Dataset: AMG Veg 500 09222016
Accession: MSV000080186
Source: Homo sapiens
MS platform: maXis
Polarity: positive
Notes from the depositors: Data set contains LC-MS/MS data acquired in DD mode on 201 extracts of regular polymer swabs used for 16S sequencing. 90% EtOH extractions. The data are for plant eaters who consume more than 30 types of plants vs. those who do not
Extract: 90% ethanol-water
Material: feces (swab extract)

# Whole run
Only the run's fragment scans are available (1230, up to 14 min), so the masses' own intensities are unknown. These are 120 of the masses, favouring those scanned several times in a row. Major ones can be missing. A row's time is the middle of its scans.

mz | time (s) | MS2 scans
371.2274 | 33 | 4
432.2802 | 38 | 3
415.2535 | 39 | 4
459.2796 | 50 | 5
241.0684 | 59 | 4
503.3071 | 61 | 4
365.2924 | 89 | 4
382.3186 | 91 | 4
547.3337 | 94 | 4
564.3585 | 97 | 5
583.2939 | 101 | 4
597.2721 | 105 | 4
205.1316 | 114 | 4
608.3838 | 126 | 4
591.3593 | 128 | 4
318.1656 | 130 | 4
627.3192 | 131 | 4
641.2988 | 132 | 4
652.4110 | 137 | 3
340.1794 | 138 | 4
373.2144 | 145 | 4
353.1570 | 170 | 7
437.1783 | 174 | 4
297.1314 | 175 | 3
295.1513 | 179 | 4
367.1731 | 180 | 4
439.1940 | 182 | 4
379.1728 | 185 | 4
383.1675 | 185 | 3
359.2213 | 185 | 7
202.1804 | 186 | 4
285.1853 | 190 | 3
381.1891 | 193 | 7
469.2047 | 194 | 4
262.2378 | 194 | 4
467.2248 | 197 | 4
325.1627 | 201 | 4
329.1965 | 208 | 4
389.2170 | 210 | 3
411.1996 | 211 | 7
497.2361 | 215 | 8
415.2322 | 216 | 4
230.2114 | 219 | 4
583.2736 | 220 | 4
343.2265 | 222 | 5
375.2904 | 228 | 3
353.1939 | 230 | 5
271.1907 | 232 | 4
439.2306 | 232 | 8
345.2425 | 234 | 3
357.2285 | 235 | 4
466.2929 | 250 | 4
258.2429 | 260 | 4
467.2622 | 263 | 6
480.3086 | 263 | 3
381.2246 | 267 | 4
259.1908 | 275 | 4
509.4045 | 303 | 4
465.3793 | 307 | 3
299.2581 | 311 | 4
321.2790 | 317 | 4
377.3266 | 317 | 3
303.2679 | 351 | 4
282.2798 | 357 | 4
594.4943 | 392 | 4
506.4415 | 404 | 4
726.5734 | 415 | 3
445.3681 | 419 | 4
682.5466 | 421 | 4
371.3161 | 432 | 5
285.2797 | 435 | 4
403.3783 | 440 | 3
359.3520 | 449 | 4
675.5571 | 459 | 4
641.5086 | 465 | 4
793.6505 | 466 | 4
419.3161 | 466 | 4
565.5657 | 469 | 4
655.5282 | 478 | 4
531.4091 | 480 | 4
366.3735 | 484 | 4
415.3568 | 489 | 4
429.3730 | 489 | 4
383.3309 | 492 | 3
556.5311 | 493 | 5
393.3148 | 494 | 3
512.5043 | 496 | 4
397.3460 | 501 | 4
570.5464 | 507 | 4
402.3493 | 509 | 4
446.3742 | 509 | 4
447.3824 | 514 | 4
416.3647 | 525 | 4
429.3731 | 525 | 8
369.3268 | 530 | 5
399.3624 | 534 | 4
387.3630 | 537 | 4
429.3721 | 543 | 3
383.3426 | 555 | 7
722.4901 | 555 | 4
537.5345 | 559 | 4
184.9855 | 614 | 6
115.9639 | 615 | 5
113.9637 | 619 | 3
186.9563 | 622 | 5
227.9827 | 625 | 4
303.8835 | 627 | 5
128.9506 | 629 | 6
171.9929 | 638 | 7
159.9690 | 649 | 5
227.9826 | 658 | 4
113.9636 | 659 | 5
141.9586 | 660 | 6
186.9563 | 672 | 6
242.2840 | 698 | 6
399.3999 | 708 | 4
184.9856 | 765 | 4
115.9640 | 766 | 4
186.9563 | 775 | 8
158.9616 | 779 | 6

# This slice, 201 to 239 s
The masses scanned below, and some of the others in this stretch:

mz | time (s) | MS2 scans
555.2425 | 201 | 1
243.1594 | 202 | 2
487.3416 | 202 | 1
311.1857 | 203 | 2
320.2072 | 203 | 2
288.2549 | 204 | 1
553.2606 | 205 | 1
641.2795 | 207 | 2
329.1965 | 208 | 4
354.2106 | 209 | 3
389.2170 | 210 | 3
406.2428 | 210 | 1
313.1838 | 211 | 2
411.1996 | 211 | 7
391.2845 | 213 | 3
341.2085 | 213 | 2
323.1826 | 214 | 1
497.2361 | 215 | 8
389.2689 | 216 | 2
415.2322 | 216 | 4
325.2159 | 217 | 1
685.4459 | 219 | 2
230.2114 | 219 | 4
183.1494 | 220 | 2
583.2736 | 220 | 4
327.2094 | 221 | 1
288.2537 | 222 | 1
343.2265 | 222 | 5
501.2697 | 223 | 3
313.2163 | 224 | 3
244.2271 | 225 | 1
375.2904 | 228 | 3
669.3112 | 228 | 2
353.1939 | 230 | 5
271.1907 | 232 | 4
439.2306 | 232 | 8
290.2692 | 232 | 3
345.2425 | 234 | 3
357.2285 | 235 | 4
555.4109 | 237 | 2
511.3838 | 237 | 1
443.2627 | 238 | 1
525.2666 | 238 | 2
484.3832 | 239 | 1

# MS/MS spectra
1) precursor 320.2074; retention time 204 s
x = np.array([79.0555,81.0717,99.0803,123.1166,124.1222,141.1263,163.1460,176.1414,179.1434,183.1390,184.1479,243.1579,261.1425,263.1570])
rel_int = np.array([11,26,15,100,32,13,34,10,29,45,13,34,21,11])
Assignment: Likely formula C15H26O6 ([M+NH4]+, ion C15H30NO6+). A better scan would help confirm this.
Assigned peaks:
- m/z 243.1579 C13H23O4+ (loss of C2H7NO2)
- m/z 183.1390 C11H19O2+
- m/z 179.1434 C12H19O+
- m/z 123.1166 C9H15+
- m/z 99.0803 C6H11O+

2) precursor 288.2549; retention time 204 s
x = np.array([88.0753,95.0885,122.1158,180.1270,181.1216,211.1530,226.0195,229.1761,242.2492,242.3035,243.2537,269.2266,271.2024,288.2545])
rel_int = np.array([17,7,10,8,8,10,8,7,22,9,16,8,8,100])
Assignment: The ion is C16H34NO3+. A better scan would help confirm this.

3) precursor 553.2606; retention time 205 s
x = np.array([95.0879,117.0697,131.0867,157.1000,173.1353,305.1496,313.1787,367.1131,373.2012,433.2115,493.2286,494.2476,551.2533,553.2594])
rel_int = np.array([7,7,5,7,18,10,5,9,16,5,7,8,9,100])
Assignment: The ion is C26H42NaO11+. A better scan would help confirm this.

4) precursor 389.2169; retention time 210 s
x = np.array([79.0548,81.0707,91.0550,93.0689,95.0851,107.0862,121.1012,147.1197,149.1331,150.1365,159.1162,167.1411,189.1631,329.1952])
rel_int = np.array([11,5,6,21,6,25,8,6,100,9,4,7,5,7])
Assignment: Likely formula C19H32O8 ([M+H]+, ion C19H33O8+). Class: Carboxylic acids and derivatives.
Assigned peaks:
- m/z 329.1952 C17H29O6+ (loss of C2H4O2)
- m/z 189.1631 C14H21+
- m/z 159.1162 C12H15+
- m/z 149.1331 C11H17+
- m/z 121.1012 C9H13+
- m/z 107.0862 C8H11+
- m/z 95.0851 C7H11+
- m/z 93.0689 C7H9+
- m/z 91.0550 C7H7+
- m/z 81.0707 C6H9+
- m/z 79.0548 C6H7+

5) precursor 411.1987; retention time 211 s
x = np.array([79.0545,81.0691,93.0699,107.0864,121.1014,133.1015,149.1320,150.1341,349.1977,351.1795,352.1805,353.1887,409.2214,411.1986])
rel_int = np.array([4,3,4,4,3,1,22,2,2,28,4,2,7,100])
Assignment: Elutes with scan 4, and together they fit one molecule, C19H32O8, as [M+H]+ there and [M+Na]+ here. So this ion is probably C19H32NaO8+.
Assigned peaks:
- m/z 411.1986 C19H32NaO8+ precursor
- m/z 349.1977 C18H30NaO5+ (loss of CH2O3)
- m/z 149.1320 C11H17+
- m/z 133.1015 C10H13+
- m/z 121.1014 C9H13+
- m/z 107.0864 C8H11+
- m/z 93.0699 C7H9+
- m/z 81.0691 C6H9+
- m/z 79.0545 C6H7+

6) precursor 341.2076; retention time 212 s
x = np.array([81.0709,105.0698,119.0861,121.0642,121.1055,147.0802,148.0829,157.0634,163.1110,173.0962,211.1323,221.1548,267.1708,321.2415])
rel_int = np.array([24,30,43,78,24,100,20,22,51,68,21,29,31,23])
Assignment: Tentative composition C20H30NaO3+.
Chance of each structure for C20H30O3 [M+Na]+:
- 0.43 Steviol, C=C1CC23CCC4C(C)(C(=O)O)CCCC4(C)C2CCC1(O)C3
- 0.57 something else
Assigned peaks:
- m/z 267.1708 C17H24NaO+ (loss of C3H6O2)
- m/z 221.1548 C14H21O2+
- m/z 211.1323 C12H19O3+
- m/z 173.0962 C12H13O+
- m/z 163.1110 C11H15O+
- m/z 147.0802 C10H11O+
- m/z 121.0642 C8H9O+
- m/z 119.0861 C9H11+
- m/z 105.0698 C8H9+

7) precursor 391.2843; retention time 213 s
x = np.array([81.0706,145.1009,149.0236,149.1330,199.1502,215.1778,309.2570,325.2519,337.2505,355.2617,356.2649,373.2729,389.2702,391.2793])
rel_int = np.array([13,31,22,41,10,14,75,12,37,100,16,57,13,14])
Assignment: Likely formula C24H38O4 ([M+H]+, ion C24H39O4+).
Chance of each structure for C24H38O4 [M+H]+:
- 0.20 12-Ketolithocholic acid, CC(CCC(=O)O)C1CCC2C3CCC4CC(O)CCC4(C)C3CC(=O)C12C
- 0.06 3beta-Hydroxy-11-oxo-5beta-cholan-24-oic Acid, CC(CCC(=O)O)C1CCC2C3CCC4CC(O)CCC4(C)C3C(=O)CC12C
- 0.06 3a,7k-chenodeoxy-cholic-acid, CC(CCC(=O)O)C1CCC2C3C(=O)CC4CC(O)CCC4(C)C3CCC12C
- 0.03 7beta-Hydroxy-12-oxo-5beta-cholan-24-oic Acid, CC(CCC(=O)O)C1CCC2C3C(O)CC4CCCCC4(C)C3CC(=O)C12C
- 0.65 something else
Assigned peaks:
- m/z 373.2729 C24H37O3+ (loss of H2O)
- m/z 355.2617 C24H35O2+ (loss of 2 H2O)
- m/z 325.2519 C23H33O+
- m/z 309.2570 C23H33+
- m/z 149.1330 C11H17+
- m/z 149.0236 C8H5O3+
- m/z 145.1009 C11H13+
- m/z 81.0706 C6H9+

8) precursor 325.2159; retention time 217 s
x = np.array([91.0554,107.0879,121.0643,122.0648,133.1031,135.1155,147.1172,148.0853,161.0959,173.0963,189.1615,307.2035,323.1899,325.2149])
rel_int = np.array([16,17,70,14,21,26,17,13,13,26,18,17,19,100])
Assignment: Likely formula C22H28O2 ([M+H]+, ion C22H29O2+).

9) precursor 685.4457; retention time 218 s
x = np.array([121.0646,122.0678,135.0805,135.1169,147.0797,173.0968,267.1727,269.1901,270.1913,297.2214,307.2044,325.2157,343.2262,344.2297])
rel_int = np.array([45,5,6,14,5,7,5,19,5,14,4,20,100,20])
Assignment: The ion is C44H61O6+.
Assigned peaks:
- m/z 343.2262 C22H31O3+
- m/z 325.2157 C22H29O2+
- m/z 307.2044 C22H27O+
- m/z 297.2214 C21H29O+
- m/z 269.1901 C19H25O+
- m/z 173.0968 C12H13O+
- m/z 147.0797 C10H11O+
- m/z 135.1169 C10H15+
- m/z 135.0805 C9H11O+
- m/z 121.0646 C8H9O+

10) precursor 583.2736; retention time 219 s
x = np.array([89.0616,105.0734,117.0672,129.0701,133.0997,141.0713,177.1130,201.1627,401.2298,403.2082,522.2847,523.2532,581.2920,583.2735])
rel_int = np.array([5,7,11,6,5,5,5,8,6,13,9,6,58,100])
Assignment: Tentative composition C27H44NaO12+. A better scan would help confirm this.

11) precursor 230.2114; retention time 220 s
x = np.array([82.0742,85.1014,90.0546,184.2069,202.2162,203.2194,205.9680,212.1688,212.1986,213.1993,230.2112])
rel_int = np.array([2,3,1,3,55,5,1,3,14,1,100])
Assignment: Likely formula C13H27NO2 ([M+H]+, ion C13H28NO2+). A better scan would help confirm this.
Chance of each structure for C13H27NO2 [M+H]+:
- 0.13 CCCCCCCNCCCCCC(=O)O
- 0.87 something else
Assigned peaks:
- m/z 230.2112 C13H28NO2+ precursor
- m/z 202.2162 C12H28NO+ (loss of CO)
- m/z 184.2069 C12H26N+ (loss of CH2O2)
- m/z 85.1014 C6H13+

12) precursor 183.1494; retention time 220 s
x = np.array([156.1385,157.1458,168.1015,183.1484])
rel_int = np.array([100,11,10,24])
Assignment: Likely formula C10H18N2O ([M+H]+, ion C10H19N2O+).
Assigned peaks:
- m/z 183.1484 C10H19N2O+ precursor
- m/z 156.1385 C9H18NO+ (loss of HCN)

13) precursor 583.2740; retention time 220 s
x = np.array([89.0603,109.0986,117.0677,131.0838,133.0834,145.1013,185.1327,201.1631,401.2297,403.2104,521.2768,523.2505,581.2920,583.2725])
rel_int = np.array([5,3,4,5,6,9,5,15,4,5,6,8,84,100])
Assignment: Tentative composition C27H44NaO12+. A better scan would help confirm this.

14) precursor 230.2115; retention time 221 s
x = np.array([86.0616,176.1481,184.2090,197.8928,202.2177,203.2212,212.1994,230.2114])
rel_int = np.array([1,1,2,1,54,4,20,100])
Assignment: Likely formula C13H27NO2 ([M+H]+, ion C13H28NO2+). A better scan would help confirm this.
Chance of each structure for C13H27NO2 [M+H]+:
- 0.13 CCCCCCCNCCCCCC(=O)O
- 0.87 something else
Assigned peaks:
- m/z 230.2114 C13H28NO2+ precursor
- m/z 202.2177 C12H28NO+ (loss of CO)

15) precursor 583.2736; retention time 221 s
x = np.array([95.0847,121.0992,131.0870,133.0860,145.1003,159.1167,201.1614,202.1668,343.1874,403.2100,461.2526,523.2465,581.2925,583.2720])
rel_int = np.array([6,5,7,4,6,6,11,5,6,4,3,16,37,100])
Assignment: Tentative composition C27H44NaO12+. A better scan would help confirm this.

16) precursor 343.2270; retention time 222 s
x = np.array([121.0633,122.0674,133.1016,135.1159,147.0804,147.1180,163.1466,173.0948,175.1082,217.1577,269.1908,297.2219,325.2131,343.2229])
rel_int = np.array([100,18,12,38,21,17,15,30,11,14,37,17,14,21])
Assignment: The ion is C22H31O3+. A better scan would help confirm this.

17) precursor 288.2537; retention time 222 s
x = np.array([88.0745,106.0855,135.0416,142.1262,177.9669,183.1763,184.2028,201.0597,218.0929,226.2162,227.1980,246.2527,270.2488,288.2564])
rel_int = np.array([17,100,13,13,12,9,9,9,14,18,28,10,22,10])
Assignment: Tentatively Lauryl diethanolamide, CCCCCCCCCCCC(=O)N(CCO)CCO or a related isomer (C16H33NO3, [M+H]+).

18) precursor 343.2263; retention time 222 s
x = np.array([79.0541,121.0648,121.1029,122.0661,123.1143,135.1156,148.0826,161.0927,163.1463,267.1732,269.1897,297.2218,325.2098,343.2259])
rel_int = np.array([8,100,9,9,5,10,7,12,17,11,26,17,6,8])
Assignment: Likely formula C22H30O3 ([M+H]+, ion C22H31O3+). A better scan would help confirm this.
Chance of each structure for C22H30O3 [M+H]+:
- 0.06 CC(C=O)C1CCC2C3C(O)CC4=CC(=O)C=CC4(C)C3CCC12C
- 0.04 boldenone propionate, CCC(=O)OC1CCC2C3CCC4=CC(=O)C=CC4(C)C3CCC12C
- 0.04 CC(=O)COC1CCC2C3CCC4=CC(=O)C=CC4(C)C3CCC12C
- 0.03 CC12C=CC(=O)C=C1CCC1C2CCC2(C)C(CCC(=O)O)CCC12
- 0.83 something else
Assigned peaks:
- m/z 343.2259 C22H31O3+ precursor
- m/z 297.2218 C21H29O+ (loss of CH2O2)
- m/z 269.1897 C19H25O+ (loss of C3H6O2)
- m/z 267.1732 C19H23O+ (loss of C3H8O2)
- m/z 121.0648 C8H9O+
- m/z 79.0541 C6H7+

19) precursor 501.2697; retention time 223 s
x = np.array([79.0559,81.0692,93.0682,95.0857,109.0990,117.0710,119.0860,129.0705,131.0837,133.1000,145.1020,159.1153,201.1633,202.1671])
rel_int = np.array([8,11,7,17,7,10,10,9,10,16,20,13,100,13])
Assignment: Tentative composition C25H41O10+. A better scan would help confirm this.
Assigned peaks:
- m/z 201.1633 C15H21+
- m/z 145.1020 C11H13+
- m/z 129.0705 C10H9+
- m/z 119.0860 C9H11+
- m/z 95.0857 C7H11+
- m/z 81.0692 C6H9+

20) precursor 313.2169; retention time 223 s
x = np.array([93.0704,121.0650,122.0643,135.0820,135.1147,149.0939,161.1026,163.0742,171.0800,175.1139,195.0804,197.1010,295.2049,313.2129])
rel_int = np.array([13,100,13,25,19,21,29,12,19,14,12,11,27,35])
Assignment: Likely formula C21H28O2 ([M+H]+, ion C21H29O2+).
Chance of each structure for C21H28O2 [M+H]+:
- 0.30 Delta(1)-progesterone, CC(=O)C1CCC2C3CCC4=CC(=O)C=CC4(C)C3CCC12C
- 0.26 CCC1CC2C(CCC3(C)C(=O)CCC23)C2(C)C=CC(=O)C=C12
- 0.06 CCC1=CC2(C)C(=CC1=O)CCC1C2CCC2(C)C(=O)CCC12
- 0.04 C=CC1(O)CCC2C3CCc4cc(OC)ccc4C3CCC21C
- 0.34 something else
Assigned peaks:
- m/z 313.2129 C21H29O2+ precursor
- m/z 295.2049 C21H27O+ (loss of H2O)
- m/z 171.0800 C12H11O+
- m/z 121.0650 C8H9O+
- m/z 93.0704 C7H9+

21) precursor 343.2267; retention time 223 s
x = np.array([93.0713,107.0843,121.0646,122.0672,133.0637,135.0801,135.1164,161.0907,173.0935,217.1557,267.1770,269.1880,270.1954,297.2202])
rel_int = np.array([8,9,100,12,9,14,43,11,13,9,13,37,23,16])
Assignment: Likely formula C22H30O3 ([M+H]+, ion C22H31O3+). A better scan would help confirm this.
Chance of each structure for C22H30O3 [M+H]+:
- 0.06 CC(C=O)C1CCC2C3C(O)CC4=CC(=O)C=CC4(C)C3CCC12C
- 0.04 boldenone propionate, CCC(=O)OC1CCC2C3CCC4=CC(=O)C=CC4(C)C3CCC12C
- 0.04 CC(=O)COC1CCC2C3CCC4=CC(=O)C=CC4(C)C3CCC12C
- 0.03 CC12C=CC(=O)C=C1CCC1C2CCC2(C)C(CCC(=O)O)CCC12
- 0.83 something else
Assigned peaks:
- m/z 297.2202 C21H29O+ (loss of CH2O2)
- m/z 135.1164 C10H15+
- m/z 135.0801 C9H11O+
- m/z 121.0646 C8H9O+

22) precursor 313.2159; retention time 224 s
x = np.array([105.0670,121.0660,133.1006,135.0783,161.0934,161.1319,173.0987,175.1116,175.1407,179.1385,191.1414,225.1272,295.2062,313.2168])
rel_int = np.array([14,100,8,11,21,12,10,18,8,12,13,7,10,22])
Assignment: Likely formula C21H28O2 ([M+H]+, ion C21H29O2+).

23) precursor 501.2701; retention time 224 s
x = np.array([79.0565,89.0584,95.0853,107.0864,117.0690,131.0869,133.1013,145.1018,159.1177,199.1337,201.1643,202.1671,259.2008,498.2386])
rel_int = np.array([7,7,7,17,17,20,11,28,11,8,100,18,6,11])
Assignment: Likely formula C25H40O10 ([M+H]+, ion C25H41O10+).
Assigned peaks:
- m/z 201.1643 C15H21+
- m/z 199.1337 C11H19O3+
- m/z 159.1177 C12H15+
- m/z 145.1018 C11H13+
- m/z 133.1013 C10H13+
- m/z 117.0690 C9H9+
- m/z 107.0864 C8H11+
- m/z 95.0853 C7H11+

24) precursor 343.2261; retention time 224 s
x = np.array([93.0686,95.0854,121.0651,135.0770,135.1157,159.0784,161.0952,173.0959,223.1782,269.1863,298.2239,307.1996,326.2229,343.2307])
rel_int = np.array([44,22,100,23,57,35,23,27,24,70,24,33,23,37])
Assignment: Likely formula C22H30O3 ([M+H]+, ion C22H31O3+). Some main peaks are unassigned, so the spectrum may be mixed.

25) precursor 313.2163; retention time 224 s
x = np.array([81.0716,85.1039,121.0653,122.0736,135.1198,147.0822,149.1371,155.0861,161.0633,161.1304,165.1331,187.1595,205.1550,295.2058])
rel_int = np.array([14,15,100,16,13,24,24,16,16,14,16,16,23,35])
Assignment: Likely formula C21H28O2 ([M+H]+, ion C21H29O2+). Some main peaks are unassigned, so the spectrum may be mixed.

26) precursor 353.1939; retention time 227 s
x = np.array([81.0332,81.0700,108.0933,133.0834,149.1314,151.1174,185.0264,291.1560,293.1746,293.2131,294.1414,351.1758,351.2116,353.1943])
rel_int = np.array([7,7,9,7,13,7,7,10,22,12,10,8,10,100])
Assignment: Tentative composition C17H30NaO6+. A better scan would help confirm this.

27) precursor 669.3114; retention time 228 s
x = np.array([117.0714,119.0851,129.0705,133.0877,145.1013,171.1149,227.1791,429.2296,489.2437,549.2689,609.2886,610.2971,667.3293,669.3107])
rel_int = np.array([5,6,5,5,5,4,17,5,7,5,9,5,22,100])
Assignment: Tentative composition C31H50NaO14+.
Assigned peaks:
- m/z 669.3107 C31H50NaO14+ precursor
- m/z 609.2886 C29H46NaO12+ (loss of C2H4O2)
- m/z 489.2437 C25H38NaO8+
- m/z 227.1791 C17H23+
- m/z 145.1013 C11H13+
- m/z 129.0705 C10H9+
- m/z 119.0851 C9H11+

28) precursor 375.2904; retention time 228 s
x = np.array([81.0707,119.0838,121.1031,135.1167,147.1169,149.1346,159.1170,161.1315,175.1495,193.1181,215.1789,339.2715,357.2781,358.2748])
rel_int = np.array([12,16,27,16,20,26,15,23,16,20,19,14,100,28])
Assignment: The ion is C24H39O3+.

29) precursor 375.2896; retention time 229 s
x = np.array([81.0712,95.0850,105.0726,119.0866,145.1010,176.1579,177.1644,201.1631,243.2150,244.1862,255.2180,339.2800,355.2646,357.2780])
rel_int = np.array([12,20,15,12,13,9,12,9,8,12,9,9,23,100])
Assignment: The ion is C24H39O3+. Class: Steroids and steroid derivatives.
Assigned peaks:
- m/z 357.2780 C24H37O2+ (loss of H2O)
- m/z 201.1631 C15H21+
- m/z 177.1644 C13H21+
- m/z 145.1010 C11H13+
- m/z 95.0850 C7H11+

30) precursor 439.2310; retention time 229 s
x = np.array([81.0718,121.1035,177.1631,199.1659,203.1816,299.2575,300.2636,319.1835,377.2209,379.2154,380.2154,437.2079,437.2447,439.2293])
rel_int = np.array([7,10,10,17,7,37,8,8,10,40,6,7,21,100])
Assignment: The ion is C21H36NaO8+. A better scan would help confirm this.

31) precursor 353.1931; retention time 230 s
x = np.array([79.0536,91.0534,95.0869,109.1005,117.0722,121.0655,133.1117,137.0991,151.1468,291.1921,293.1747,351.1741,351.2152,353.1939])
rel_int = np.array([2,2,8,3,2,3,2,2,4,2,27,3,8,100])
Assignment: Tentative composition C17H30NaO6+. A better scan would help confirm this.
Assigned peaks:
- m/z 353.1939 C17H30NaO6+ precursor
- m/z 293.1747 C17H25O4+
- m/z 291.1921 C16H28NaO3+ (loss of CH2O3)
- m/z 121.0655 C8H9O+
- m/z 109.1005 C8H13+
- m/z 91.0534 C7H7+
- m/z 79.0536 C6H7+

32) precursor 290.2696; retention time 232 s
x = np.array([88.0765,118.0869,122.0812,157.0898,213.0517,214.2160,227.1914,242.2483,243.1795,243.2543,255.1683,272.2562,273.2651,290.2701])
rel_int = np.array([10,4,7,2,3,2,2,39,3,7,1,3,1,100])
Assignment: Likely formula C16H35NO3 ([M+H]+, ion C16H36NO3+).
Chance of each structure for C16H35NO3 [M+H]+:
- 0.46 N,N-bis(2-hydroxyethyl)dodecan-1-amine oxide, CCCCCCCCCCCC[N+]([O-])(CCO)CCO
- 0.54 something else
Assigned peaks:
- m/z 290.2701 C16H36NO3+ precursor
- m/z 242.2483 C15H32NO+ (loss of CH4O2)
- m/z 214.2160 C13H28NO+ (loss of C3H8O2)
- m/z 122.0812 C4H12NO3+
- m/z 118.0869 C5H12NO2+
- m/z 88.0765 C4H10NO+

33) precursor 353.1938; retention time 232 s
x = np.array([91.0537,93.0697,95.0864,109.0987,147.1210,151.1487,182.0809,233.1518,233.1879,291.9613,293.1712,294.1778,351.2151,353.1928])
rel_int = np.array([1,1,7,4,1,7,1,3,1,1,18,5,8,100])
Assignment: Likely formula C17H30O6 ([M+Na]+, ion C17H30NaO6+).
Chance of each structure for C17H30O6 [M+Na]+:
- 0.11 (3,7-diacetyloxy-2,8-dimethylnonan-5-yl) acetate, CC(=O)OC(CC(OC(C)=O)C(C)C)CC(OC(C)=O)C(C)C
- 0.11 2,2-bis(acetyloxymethyl)nonyl acetate, CCCCCCCC(COC(C)=O)(COC(C)=O)COC(C)=O
- 0.78 something else
Assigned peaks:
- m/z 353.1928 C17H30NaO6+ precursor
- m/z 293.1712 C15H26NaO4+ (loss of C2H4O2)
- m/z 233.1879 C14H26NaO+
- m/z 233.1518 C13H22NaO2+
- m/z 151.1487 C11H19+
- m/z 95.0864 C7H11+
- m/z 93.0697 C7H9+
- m/z 91.0537 C7H7+

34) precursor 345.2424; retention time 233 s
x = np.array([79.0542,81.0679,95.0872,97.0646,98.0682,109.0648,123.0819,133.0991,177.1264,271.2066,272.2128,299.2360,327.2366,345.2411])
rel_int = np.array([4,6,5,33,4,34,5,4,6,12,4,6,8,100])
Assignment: Tentatively 3-oxo-23,24-bisnor-4-cholenoate, CC(C(=O)O)C1CCC2C3CCC4=CC(=O)CCC4(C)C3CCC12C (C22H32O3, [M+H]+).
Chance of each structure for C22H32O3 [M+H]+:
- 0.54 3-oxo-23,24-bisnor-4-cholenoate, CC(C(=O)O)C1CCC2C3CCC4=CC(=O)CCC4(C)C3CCC12C
- 0.06 CC(O)(C=O)C1CCC2C3CCC4=CC(=O)CCC4(C)C3CCC21C
- 0.04 Testosterone propionate, CCC(=O)OC1CCC2C3CC=C4CC(=O)CCC4(C)C3CCC12C
- 0.36 something else
Assigned peaks:
- m/z 345.2411 C22H33O3+ precursor
- m/z 299.2360 C21H31O+ (loss of CH2O2)
- m/z 271.2066 C19H27O+ (loss of C3H6O2)
- m/z 177.1264 C12H17O+
- m/z 109.0648 C7H9O+
- m/z 97.0646 C6H9O+
- m/z 79.0542 C6H7+

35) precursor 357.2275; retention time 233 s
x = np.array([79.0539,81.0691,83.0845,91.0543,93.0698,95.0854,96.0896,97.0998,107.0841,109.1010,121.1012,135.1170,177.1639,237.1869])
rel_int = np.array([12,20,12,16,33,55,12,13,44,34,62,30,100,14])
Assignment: Likely formula C19H32O6 ([M+H]+, ion C19H33O6+).
Assigned peaks:
- m/z 177.1639 C13H21+
- m/z 135.1170 C10H15+
- m/z 121.1012 C9H13+
- m/z 109.1010 C8H13+
- m/z 95.0854 C7H11+
- m/z 93.0698 C7H9+
- m/z 91.0543 C7H7+
- m/z 83.0845 C6H11+
- m/z 81.0691 C6H9+
- m/z 79.0539 C6H7+

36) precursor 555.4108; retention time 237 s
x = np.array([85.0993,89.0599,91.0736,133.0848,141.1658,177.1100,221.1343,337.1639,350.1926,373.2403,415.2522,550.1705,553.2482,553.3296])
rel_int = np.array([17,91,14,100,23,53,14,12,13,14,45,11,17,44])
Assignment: Tentative composition C28H59O10+.

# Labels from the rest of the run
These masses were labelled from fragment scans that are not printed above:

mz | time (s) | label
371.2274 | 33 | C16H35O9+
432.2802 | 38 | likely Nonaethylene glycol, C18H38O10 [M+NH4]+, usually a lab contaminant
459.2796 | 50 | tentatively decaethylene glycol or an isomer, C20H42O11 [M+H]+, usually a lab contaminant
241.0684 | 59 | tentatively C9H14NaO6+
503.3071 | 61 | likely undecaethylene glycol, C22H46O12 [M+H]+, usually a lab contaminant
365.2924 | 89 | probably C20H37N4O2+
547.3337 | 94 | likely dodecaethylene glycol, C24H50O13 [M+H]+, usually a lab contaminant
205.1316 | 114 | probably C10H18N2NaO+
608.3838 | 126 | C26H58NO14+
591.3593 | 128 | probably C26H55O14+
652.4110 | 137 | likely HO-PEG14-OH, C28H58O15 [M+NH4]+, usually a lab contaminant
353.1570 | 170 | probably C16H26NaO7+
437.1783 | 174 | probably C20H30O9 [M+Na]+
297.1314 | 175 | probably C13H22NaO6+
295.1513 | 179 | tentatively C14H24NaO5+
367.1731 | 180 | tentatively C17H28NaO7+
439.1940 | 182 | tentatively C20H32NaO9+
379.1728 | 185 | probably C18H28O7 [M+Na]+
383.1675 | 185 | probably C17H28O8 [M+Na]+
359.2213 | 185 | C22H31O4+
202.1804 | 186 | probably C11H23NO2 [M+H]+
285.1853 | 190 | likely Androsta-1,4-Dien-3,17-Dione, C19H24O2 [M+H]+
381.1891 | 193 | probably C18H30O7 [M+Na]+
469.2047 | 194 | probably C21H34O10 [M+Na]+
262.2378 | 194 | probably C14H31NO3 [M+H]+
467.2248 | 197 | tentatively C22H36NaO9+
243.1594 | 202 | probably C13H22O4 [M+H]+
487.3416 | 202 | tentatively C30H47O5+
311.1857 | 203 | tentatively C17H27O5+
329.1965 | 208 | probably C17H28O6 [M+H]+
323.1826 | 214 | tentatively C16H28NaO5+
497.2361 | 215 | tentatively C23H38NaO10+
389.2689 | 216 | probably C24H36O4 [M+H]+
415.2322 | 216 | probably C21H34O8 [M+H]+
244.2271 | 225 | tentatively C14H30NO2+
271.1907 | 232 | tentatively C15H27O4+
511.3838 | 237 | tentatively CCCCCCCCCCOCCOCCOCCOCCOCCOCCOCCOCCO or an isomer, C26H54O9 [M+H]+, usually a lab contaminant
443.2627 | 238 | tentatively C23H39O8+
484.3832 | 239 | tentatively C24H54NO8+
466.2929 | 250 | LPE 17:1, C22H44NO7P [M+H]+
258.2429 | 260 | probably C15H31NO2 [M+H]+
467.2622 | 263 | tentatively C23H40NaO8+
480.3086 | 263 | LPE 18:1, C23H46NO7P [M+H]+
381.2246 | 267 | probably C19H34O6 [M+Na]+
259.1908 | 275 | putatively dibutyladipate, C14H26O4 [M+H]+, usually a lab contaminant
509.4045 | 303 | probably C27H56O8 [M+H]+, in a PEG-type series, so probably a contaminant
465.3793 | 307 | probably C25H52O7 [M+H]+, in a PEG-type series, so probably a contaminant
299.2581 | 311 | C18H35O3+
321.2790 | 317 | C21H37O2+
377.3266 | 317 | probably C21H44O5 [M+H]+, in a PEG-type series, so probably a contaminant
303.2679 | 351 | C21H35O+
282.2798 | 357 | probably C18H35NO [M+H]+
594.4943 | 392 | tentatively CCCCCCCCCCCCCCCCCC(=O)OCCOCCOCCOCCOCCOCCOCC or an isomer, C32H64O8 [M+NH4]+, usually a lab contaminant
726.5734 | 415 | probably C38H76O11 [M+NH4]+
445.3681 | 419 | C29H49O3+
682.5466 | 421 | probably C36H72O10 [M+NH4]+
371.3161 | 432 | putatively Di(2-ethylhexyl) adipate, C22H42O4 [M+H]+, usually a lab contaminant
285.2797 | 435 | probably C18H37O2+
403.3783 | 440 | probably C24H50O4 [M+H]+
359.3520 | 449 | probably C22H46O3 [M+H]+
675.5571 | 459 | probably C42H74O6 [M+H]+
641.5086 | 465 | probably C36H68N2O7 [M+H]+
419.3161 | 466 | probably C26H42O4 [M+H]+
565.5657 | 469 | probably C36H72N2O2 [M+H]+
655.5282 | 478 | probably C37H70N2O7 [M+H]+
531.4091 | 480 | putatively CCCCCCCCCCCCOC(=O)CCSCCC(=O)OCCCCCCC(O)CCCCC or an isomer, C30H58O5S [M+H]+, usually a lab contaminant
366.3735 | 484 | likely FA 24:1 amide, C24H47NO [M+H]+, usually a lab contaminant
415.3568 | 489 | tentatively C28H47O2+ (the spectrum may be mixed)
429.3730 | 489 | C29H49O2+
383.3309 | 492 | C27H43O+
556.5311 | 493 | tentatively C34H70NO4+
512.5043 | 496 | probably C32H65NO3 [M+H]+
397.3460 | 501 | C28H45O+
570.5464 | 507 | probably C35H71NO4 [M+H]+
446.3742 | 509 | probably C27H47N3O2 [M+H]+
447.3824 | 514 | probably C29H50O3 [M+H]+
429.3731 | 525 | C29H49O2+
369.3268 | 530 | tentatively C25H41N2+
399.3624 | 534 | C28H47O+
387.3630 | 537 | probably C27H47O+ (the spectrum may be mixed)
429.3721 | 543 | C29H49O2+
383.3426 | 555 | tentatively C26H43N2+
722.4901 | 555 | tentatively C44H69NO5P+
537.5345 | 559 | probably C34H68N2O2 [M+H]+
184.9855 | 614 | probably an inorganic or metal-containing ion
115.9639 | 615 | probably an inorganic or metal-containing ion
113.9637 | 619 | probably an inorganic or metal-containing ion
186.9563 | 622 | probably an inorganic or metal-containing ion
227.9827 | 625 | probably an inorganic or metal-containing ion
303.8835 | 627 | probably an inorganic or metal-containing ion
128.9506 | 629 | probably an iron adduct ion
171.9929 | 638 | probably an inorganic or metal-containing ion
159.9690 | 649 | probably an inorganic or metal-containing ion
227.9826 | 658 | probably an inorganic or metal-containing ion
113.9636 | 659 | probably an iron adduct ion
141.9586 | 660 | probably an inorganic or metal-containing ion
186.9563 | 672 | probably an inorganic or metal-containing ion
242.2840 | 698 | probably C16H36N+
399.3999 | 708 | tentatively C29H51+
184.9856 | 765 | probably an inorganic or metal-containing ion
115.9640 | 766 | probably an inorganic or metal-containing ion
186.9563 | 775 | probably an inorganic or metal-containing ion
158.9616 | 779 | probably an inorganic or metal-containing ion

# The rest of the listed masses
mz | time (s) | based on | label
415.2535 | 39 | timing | probably [M+H]+ of the molecule that gives 432.2802 (likely Nonaethylene glycol), usually a lab contaminant
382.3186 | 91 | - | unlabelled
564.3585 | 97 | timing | probably [M+NH4]+ of the molecule that gives 547.3337 (likely dodecaethylene glycol), usually a lab contaminant
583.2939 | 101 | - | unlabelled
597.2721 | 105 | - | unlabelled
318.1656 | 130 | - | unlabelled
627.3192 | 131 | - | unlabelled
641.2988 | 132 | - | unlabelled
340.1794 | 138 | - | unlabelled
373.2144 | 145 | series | probably a PEG-type polymer or detergent, in a series 44.026 Da apart in neutral mass
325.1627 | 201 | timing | probably [M+Na]+ of the molecule that gives 320.2072 (C15H26O6)
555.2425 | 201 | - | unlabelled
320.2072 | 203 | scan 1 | probably C15H26O6 [M+NH4]+
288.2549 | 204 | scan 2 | probably C16H34NO3+
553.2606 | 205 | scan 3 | probably C26H42NaO11+
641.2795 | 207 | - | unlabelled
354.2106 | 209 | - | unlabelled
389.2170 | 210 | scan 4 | probably C19H32O8 [M+H]+
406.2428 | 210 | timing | probably [M+NH4]+ of the molecule that gives 389.2170 (C19H32O8)
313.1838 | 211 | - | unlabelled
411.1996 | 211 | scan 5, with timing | probably [M+Na]+ of the molecule that gives 389.2170 (C19H32O8)
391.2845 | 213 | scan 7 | probably C24H38O4 [M+H]+
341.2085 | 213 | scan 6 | tentatively C20H30NaO3+
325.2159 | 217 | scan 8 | probably C22H28O2 [M+H]+
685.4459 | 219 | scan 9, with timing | probably [2M+H]+ of the molecule that gives 343.2265 (C22H30O3)
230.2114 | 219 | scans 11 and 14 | probably C13H27NO2 [M+H]+
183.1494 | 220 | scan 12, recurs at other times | probably C10H18N2O [M+H]+ (perhaps background, or a peak's tail)
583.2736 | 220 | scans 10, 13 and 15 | tentatively C27H44NaO12+
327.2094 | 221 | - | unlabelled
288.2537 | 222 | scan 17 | tentatively Lauryl diethanolamide or an isomer, C16H33NO3 [M+H]+, usually a lab contaminant
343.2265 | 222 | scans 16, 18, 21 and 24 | probably C22H30O3 [M+H]+
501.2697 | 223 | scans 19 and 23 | probably C25H40O10 [M+H]+
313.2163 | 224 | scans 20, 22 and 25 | probably C21H28O2 [M+H]+
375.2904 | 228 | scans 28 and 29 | probably C24H39O3+
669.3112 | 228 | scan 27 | tentatively C31H50NaO14+
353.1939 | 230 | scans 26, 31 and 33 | probably C17H30O6 [M+Na]+
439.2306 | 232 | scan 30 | probably C21H36NaO8+
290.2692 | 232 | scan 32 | probably C16H35NO3 [M+H]+
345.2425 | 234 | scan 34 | tentatively 3-oxo-23,24-bisnor-4-cholenoate, C22H32O3 [M+H]+
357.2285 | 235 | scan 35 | probably C19H32O6 [M+H]+
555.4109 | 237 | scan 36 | tentatively C28H59O10+, in a PEG-type series, so probably a contaminant
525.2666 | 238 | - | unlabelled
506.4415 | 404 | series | probably a PEG-type polymer or detergent, in a series 44.026 Da apart in neutral mass
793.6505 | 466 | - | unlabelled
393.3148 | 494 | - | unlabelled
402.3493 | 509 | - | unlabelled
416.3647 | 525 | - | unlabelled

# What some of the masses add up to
- At 38 s, 2 masses probably come from one molecule, likely Nonaethylene glycol (C18H38O10), usually a lab contaminant: 432.2802 [M+NH4]+ and 415.2535 [M+H]+.
- At 94 s, 2 masses probably come from one molecule, likely dodecaethylene glycol (C24H50O13), usually a lab contaminant: 547.3337 [M+H]+ and 564.3585 [M+NH4]+.
- At 203 s, 2 masses probably come from one molecule, C15H26O6: 320.2072 [M+NH4]+ and 325.1627 [M+Na]+.
- At 210 s, 3 masses probably come from one molecule, C19H32O8: 389.2170 [M+H]+, 411.1996 [M+Na]+ and 406.2428 [M+NH4]+.
- At 222 s, 2 masses probably come from one molecule, C22H30O3: 343.2265 [M+H]+ and 685.4459 [2M+H]+.